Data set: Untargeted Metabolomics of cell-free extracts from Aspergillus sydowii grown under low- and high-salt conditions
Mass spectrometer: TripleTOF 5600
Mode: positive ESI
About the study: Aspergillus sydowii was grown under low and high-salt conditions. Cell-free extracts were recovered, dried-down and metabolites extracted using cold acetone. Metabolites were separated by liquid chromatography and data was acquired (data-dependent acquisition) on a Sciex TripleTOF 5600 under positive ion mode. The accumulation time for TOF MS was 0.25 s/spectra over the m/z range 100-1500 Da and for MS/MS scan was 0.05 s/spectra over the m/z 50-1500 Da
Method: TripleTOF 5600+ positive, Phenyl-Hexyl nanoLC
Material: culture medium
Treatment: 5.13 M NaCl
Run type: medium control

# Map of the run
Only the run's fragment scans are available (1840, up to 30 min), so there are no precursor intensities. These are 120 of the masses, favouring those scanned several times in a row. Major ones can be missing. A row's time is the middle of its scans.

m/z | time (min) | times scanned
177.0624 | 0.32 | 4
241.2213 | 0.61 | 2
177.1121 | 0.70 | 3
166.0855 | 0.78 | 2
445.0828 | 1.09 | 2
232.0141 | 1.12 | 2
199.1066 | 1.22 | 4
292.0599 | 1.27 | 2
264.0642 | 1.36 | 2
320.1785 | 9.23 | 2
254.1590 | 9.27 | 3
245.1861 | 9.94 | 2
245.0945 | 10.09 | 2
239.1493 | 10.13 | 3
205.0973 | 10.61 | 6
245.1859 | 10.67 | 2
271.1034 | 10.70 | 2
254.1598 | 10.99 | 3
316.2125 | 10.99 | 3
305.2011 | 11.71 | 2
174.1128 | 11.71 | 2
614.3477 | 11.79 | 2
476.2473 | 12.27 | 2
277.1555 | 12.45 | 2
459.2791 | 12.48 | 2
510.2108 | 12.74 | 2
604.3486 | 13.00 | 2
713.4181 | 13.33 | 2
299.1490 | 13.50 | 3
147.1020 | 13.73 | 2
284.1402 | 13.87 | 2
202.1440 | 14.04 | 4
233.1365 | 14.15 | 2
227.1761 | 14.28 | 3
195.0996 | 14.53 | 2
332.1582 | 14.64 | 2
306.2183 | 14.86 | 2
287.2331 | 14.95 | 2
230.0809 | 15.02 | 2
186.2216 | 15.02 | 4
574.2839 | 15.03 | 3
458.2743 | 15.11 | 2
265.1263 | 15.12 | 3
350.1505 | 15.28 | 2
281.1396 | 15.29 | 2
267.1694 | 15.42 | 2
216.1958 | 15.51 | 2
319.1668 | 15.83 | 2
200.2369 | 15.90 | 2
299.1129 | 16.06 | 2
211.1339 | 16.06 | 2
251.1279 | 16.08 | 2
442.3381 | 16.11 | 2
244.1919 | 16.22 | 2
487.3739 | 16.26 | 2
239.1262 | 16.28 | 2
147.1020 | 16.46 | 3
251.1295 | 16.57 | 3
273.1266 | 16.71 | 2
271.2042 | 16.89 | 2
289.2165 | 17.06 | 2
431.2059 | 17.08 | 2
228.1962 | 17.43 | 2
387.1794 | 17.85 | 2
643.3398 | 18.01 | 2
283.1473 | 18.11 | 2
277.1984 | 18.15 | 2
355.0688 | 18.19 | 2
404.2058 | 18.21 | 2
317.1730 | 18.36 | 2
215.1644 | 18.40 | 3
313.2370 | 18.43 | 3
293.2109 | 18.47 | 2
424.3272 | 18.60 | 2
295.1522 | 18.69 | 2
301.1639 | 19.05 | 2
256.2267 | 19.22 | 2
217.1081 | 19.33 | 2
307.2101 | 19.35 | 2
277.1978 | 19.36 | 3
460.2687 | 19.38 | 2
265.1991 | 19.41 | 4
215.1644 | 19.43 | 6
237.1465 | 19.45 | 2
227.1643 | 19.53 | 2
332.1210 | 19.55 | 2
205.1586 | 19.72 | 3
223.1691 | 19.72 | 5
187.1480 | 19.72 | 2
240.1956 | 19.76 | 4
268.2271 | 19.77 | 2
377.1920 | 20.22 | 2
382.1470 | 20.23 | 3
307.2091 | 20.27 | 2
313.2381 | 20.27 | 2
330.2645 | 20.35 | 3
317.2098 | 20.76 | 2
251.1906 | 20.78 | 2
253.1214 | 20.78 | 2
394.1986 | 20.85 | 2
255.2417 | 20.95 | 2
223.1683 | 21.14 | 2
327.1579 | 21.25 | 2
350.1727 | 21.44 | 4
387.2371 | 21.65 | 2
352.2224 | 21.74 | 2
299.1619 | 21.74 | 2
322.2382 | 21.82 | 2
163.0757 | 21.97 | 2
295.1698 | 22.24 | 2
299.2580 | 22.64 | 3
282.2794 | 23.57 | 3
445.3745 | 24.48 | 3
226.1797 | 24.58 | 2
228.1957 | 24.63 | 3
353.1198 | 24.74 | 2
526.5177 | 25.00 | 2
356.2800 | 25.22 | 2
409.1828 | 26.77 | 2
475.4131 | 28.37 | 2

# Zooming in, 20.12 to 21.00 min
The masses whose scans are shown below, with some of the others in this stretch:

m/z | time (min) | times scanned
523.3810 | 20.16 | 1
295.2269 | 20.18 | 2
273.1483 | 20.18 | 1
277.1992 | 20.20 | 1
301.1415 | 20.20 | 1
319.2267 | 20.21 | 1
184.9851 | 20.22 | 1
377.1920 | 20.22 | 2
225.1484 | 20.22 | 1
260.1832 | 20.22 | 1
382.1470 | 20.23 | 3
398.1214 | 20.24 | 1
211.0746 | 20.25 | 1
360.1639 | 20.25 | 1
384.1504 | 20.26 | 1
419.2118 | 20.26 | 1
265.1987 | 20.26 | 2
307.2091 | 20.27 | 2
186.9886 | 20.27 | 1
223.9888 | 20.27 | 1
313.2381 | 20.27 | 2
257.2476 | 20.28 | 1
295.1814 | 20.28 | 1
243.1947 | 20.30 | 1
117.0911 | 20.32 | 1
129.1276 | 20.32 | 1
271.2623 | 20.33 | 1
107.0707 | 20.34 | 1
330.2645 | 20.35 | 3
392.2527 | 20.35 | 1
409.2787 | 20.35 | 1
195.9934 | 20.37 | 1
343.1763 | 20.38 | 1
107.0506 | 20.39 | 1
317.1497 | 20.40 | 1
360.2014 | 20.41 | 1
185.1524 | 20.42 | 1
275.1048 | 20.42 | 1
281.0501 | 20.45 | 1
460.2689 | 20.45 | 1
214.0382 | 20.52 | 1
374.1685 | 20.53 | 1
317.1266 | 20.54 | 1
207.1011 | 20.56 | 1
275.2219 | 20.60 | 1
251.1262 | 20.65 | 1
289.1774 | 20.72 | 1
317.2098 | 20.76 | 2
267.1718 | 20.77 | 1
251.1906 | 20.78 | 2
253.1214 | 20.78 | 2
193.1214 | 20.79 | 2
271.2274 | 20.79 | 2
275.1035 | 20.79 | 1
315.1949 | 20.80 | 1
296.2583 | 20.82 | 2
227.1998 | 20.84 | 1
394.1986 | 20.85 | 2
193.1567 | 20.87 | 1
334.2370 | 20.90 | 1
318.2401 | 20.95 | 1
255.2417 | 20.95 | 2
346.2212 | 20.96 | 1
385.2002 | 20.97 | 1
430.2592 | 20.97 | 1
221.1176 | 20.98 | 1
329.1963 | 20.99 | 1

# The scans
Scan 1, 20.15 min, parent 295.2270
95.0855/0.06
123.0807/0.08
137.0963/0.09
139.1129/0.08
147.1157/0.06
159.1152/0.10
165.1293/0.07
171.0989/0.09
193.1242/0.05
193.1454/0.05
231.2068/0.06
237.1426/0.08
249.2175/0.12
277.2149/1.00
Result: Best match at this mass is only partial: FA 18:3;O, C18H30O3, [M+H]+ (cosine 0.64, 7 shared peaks). Tentative formulas, best first: C18H31O3+, score 0.94. If right, neutral C18H30O3, [M+H]+. Assuming C18H31O3+: peaks explained: 277.2149 C18H29O2+, 193.1242 C12H17O2+, 165.1293 C11H17O+, 147.1157 C11H15+, 139.1129 C9H15O+, 137.0963 C9H13O+, 123.0807 C8H11O+, 95.0855 C7H11+. Losses from the precursor: H2O to 277.2149.

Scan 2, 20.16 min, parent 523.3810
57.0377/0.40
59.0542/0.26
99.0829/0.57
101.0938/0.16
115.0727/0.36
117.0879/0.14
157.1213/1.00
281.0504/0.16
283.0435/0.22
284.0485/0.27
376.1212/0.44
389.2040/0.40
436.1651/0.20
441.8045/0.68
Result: Ion formula probably C27H55O9+. A better scan would help confirm this. Much of the strong signal is not assigned to this ion.

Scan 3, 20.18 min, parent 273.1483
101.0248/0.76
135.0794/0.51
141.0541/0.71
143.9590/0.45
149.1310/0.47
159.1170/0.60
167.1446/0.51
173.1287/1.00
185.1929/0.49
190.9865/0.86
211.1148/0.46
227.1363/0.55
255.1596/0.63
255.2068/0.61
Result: Ion formula probably C17H21O3+. A better scan would help confirm this.

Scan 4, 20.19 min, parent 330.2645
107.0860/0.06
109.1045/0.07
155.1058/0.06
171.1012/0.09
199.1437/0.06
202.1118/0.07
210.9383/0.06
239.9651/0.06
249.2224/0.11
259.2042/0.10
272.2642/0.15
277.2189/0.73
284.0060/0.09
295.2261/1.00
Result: Ion C18H36NO4+, likely [M+NH4]+ of C18H32O4; structure open. Confidence 0.93.
Assigned peaks: 107.0860 C8H11+ | 155.1058 C9H15O2+ | 171.1012 C9H15O3+ | 249.2224 C17H29O+ | 259.2042 C18H27O+ | 277.2189 C18H29O2+ (loss of 2 H2O + NH3) | 295.2261 C18H31O3+ (loss of H2O + NH3)

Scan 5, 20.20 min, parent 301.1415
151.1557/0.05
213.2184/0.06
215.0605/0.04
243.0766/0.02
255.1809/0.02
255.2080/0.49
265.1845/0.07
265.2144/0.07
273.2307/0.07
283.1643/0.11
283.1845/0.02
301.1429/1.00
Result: The ion is C16H22NaO4+. Another ion of the same compound would help confirm this.

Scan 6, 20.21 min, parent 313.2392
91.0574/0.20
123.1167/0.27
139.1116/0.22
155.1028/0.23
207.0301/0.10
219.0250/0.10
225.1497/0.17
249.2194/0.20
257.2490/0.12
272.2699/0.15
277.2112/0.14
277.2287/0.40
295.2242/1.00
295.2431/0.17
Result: Appears at about the same time as scan 4, and together they fit one molecule, C18H32O4, as [M+NH4]+ there and [M+H]+ here. So this ion is probably C18H33O4+.

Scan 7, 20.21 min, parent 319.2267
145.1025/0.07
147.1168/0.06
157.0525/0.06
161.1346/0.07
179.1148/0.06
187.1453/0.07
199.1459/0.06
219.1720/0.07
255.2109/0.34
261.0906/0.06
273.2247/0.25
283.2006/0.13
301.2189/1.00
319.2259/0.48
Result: Ion C20H31O3+, likely [M+H]+ of C20H30O3; structure open. Confidence 0.81.
Assigned peaks: 145.1025 C11H13+ | 147.1168 C11H15+ | 255.2109 C19H27+ (loss of CH2O2 + H2O) | 301.2189 C20H29O2+ (loss of H2O) | 319.2259 C20H31O3+ (precursor)

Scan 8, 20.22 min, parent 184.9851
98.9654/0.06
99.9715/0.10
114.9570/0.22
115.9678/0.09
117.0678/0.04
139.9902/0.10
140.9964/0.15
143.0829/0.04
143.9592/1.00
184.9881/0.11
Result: Likely inorganic or metal-containing ion. Confidence 0.80.

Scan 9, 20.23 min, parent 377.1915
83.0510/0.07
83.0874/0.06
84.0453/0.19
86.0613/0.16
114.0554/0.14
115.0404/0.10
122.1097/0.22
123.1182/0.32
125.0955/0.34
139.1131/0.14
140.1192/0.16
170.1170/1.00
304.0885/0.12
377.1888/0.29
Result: Tentative formulas, best first: C16H29N2O8+, score 0.16. Low-mass fragments fit 123.1182 C9H15+, 114.0554 C5H8NO2+, 86.0613 C4H8NO+, 84.0453 C4H6NO+.

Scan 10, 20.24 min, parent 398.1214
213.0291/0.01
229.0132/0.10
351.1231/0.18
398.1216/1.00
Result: Tentative formulas, best first: C19H21NNaO7+, score 0.36.

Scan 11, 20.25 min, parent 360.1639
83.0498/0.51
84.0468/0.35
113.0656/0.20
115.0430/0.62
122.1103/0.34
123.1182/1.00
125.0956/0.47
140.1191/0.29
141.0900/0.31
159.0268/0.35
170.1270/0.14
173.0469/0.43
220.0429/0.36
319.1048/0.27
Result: Tentative formulas, best first: C20H26NO3S+, score 0.29. Low-mass fragments fit 123.1182 C9H15+.

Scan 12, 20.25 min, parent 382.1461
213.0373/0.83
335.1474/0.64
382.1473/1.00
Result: Ion formula probably C16H25NNaO8+. Confidence 0.64.
Assigned peaks: 213.0373 C7H10NaO6+ | 382.1473 C16H25NNaO8+ (precursor)

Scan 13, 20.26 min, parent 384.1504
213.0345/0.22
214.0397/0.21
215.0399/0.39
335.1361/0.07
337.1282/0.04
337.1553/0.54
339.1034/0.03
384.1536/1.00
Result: Not annotated.

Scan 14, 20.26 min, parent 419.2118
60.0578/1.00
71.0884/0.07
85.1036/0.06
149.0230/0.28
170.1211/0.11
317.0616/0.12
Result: Tentative formulas, best first: C23H29F2N2O3+, score 0.77. If right, neutral C23H28F2N2O3, [M+H]+.

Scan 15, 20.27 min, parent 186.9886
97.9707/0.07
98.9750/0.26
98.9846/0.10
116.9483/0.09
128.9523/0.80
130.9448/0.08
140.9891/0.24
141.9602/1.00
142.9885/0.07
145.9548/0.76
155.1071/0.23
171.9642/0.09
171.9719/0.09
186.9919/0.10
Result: Likely inorganic or metal-containing ion. Confidence 0.80.

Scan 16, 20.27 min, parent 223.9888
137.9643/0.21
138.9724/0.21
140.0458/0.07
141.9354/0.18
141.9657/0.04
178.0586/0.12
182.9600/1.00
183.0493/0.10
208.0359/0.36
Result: Likely inorganic or metal-containing ion. Confidence 0.80.

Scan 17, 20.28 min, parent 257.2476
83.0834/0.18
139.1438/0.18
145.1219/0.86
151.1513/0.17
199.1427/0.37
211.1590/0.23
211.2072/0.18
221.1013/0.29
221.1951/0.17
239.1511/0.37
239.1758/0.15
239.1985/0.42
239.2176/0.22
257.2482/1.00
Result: Ion formula probably C16H33O2+.

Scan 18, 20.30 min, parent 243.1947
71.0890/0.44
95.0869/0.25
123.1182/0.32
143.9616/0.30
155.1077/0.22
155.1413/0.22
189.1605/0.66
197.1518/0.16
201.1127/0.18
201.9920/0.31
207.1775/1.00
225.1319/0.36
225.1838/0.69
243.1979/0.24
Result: Ion formula probably C14H27O3+. A better scan would help confirm this.

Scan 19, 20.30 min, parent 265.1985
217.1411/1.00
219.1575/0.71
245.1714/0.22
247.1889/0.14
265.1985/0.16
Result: Losses from the precursor: H2O to 247.1889, C2H6O to 219.1575.

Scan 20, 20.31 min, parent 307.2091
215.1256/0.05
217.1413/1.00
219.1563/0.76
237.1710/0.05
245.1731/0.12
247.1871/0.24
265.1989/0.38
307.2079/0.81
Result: Losses from the precursor: C2H2O to 265.1989, C2H4O2 to 247.1871.

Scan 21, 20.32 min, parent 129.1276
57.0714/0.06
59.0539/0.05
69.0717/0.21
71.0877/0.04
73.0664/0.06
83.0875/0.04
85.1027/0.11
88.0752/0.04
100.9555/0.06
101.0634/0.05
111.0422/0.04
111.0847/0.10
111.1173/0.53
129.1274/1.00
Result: Ion formula probably C8H17O+. Confidence 0.88.
Assigned peaks: 57.0714 C4H9+ (loss of C4H8O) | 73.0664 C4H9O+ (loss of C4H8) | 85.1027 C6H13+ (loss of C2H4O) | 111.1173 C8H15+ (loss of H2O) | 129.1274 C8H17O+ (precursor)

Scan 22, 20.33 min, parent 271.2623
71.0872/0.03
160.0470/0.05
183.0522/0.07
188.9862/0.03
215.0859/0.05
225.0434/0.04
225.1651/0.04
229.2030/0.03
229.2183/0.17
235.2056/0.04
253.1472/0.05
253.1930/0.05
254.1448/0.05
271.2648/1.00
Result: Ion formula probably C17H35O2+.

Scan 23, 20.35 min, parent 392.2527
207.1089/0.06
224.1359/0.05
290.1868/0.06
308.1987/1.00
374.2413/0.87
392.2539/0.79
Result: Ion C21H34N3O4+, likely [M+H]+ of C21H33N3O4; structure open. Confidence 0.99. Class: Benzene and substituted derivatives.
Chance of each structure for C21H33N3O4 [M+H]+: CC(C)(C)C(=O)Nc1cc(NC(=O)C(C)(C)C)c(O)c(NC(=O)C(C)(C)C)c1 (in silico): 0.04 | CC(C)CC(=O)Nc1cc(NC(=O)CC(C)C)c(O)c(NC(=O)CC(C)C)c1 (in silico): 0.04 | CCCCC(=O)Nc1cc(NC(=O)CCCC)c(O)c(NC(=O)CCCC)c1 (in silico): 0.03 | other: 0.89
Assigned peaks: 290.1868 C16H24N3O2+ | 374.2413 C21H32N3O3+ (loss of H2O) | 392.2539 C21H34N3O4+ (precursor)

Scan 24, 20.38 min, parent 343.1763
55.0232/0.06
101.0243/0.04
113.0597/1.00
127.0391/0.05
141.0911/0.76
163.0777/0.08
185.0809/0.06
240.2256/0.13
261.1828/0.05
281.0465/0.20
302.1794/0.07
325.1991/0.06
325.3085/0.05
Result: The ion is C17H27O7+. Another ion of the same compound would help confirm this. Confidence 0.90.
Assigned peaks: 101.0243 C4H5O3+ | 113.0597 C6H9O2+ | 127.0391 C6H7O3+ | 141.0911 C8H13O2+ | 185.0809 C9H13O4+

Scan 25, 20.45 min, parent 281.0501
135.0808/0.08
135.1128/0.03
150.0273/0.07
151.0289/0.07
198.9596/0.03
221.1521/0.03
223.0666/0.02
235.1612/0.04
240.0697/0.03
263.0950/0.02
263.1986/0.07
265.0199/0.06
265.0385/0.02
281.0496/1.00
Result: No confident match or formula.

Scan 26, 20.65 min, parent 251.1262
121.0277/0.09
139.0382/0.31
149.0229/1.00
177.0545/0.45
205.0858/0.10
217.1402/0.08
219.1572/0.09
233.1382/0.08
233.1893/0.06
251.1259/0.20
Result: Ion C14H19O4+, likely [M+H]+ of C14H18O4; structure open. Confidence 0.95.
Assigned peaks: 121.0277 C7H5O2+ | 139.0382 C7H7O3+ | 149.0229 C8H5O3+ | 177.0545 C10H9O3+ (loss of C4H10O) | 205.0858 C12H13O3+ (loss of C2H6O) | 251.1259 C14H19O4+ (precursor)

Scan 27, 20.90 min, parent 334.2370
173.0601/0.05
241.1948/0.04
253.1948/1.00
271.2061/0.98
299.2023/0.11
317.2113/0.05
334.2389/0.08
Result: The ion is C20H32NO3+. Confidence 0.94.
Assigned peaks: 173.0601 C11H9O2+ | 241.1948 C18H25+ (loss of C2H7NO3) | 253.1948 C19H25+ | 271.2061 C19H27O+ (loss of CH5NO2) | 299.2023 C20H27O2+ (loss of H2O + NH3) | 317.2113 C20H29O3+ (loss of NH3) | 334.2389 C20H32NO3+ (precursor)

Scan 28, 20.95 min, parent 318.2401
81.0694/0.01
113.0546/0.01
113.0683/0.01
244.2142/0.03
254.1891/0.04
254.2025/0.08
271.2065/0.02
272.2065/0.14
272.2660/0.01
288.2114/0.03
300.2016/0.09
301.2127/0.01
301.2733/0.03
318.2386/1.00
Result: Ion formula probably C18H33NNaO2+. Another ion of the same compound would help confirm this.

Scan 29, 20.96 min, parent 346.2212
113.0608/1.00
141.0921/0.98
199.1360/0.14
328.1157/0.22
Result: Ion C17H32NO6+, likely [M+NH4]+ of C17H28O6; structure open. Confidence 0.97.
Assigned peaks: 113.0608 C6H9O2+ | 141.0921 C8H13O2+

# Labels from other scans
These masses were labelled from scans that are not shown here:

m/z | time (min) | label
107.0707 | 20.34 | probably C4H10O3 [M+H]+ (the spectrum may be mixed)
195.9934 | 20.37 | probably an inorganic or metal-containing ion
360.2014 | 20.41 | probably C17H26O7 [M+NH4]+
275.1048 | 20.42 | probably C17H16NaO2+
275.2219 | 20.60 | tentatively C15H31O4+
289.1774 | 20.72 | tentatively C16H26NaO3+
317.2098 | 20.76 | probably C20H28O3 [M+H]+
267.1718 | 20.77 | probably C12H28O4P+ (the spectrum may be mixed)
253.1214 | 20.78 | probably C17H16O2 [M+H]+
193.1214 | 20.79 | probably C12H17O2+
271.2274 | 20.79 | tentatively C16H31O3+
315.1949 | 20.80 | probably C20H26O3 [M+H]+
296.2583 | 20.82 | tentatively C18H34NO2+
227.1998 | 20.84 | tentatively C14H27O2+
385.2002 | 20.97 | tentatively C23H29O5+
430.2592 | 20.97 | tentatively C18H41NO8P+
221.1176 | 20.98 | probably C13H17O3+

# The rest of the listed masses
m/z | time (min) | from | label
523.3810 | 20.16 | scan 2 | tentatively C27H55O9+ (the spectrum may be mixed)
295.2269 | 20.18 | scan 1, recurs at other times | unknown (perhaps background, or a peak's tail)
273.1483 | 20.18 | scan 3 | tentatively C17H21O3+
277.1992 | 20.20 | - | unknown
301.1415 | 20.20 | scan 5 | probably C16H22NaO4+
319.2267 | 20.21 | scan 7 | probably C20H30O3 [M+H]+
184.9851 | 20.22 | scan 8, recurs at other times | probably an inorganic or metal-containing ion (perhaps background, or a peak's tail)
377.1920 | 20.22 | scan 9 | unknown
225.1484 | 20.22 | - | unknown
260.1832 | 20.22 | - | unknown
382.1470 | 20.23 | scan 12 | tentatively C16H25NNaO8+
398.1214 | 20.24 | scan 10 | unknown
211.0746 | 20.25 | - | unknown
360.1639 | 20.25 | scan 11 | unknown
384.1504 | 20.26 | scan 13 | unknown
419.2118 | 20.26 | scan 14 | unknown
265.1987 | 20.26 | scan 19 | unknown
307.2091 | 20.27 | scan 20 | unknown
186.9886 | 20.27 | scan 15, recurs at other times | probably an inorganic or metal-containing ion (perhaps background, or a peak's tail)
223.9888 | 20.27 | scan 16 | probably an inorganic or metal-containing ion
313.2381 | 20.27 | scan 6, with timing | probably [M+H]+ of the molecule that gives 330.2645 (C18H32O4)
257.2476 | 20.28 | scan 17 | tentatively C16H33O2+
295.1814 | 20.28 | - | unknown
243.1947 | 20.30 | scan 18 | tentatively C14H27O3+
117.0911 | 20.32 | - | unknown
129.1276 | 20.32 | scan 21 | tentatively C8H17O+
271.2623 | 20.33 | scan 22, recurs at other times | tentatively C17H35O2+ (perhaps background, or a peak's tail)
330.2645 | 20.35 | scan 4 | probably C18H32O4 [M+NH4]+
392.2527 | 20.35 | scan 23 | probably C21H33N3O4 [M+H]+
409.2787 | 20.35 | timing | probably [M+NH4]+ of the molecule that gives 392.2527 (C21H33N3O4)
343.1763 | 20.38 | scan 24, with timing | probably [M+H]+ of the molecule that gives 360.2014 (C17H26O7)
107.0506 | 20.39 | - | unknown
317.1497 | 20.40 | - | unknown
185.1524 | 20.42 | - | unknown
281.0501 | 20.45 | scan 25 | unknown
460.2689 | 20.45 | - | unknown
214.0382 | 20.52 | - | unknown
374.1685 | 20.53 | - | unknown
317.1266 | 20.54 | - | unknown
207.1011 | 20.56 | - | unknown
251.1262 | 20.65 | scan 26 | probably C14H18O4 [M+H]+
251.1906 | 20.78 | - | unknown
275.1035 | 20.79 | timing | probably [M+Na]+ of the molecule that gives 253.1214 (C17H16O2)
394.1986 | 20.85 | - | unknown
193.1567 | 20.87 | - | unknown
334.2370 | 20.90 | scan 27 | C20H32NO3+
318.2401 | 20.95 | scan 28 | tentatively C18H33NNaO2+
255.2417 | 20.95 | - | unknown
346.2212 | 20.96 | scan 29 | probably C17H28O6 [M+NH4]+
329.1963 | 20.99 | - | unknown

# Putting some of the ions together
- At 20.35 min, 2 masses probably come from one molecule, C18H32O4: 330.2645 [M+NH4]+ and 313.2381 [M+H]+.
- At 20.35 min, 2 masses probably come from one molecule, C21H33N3O4: 392.2527 [M+H]+ and 409.2787 [M+NH4]+.
- At 20.41 min, 2 masses probably come from one molecule, C17H26O7: 360.2014 [M+NH4]+ and 343.1763 [M+H]+.
- At 20.78 min, 2 masses probably come from one molecule, C17H16O2: 253.1214 [M+H]+ and 275.1035 [M+Na]+.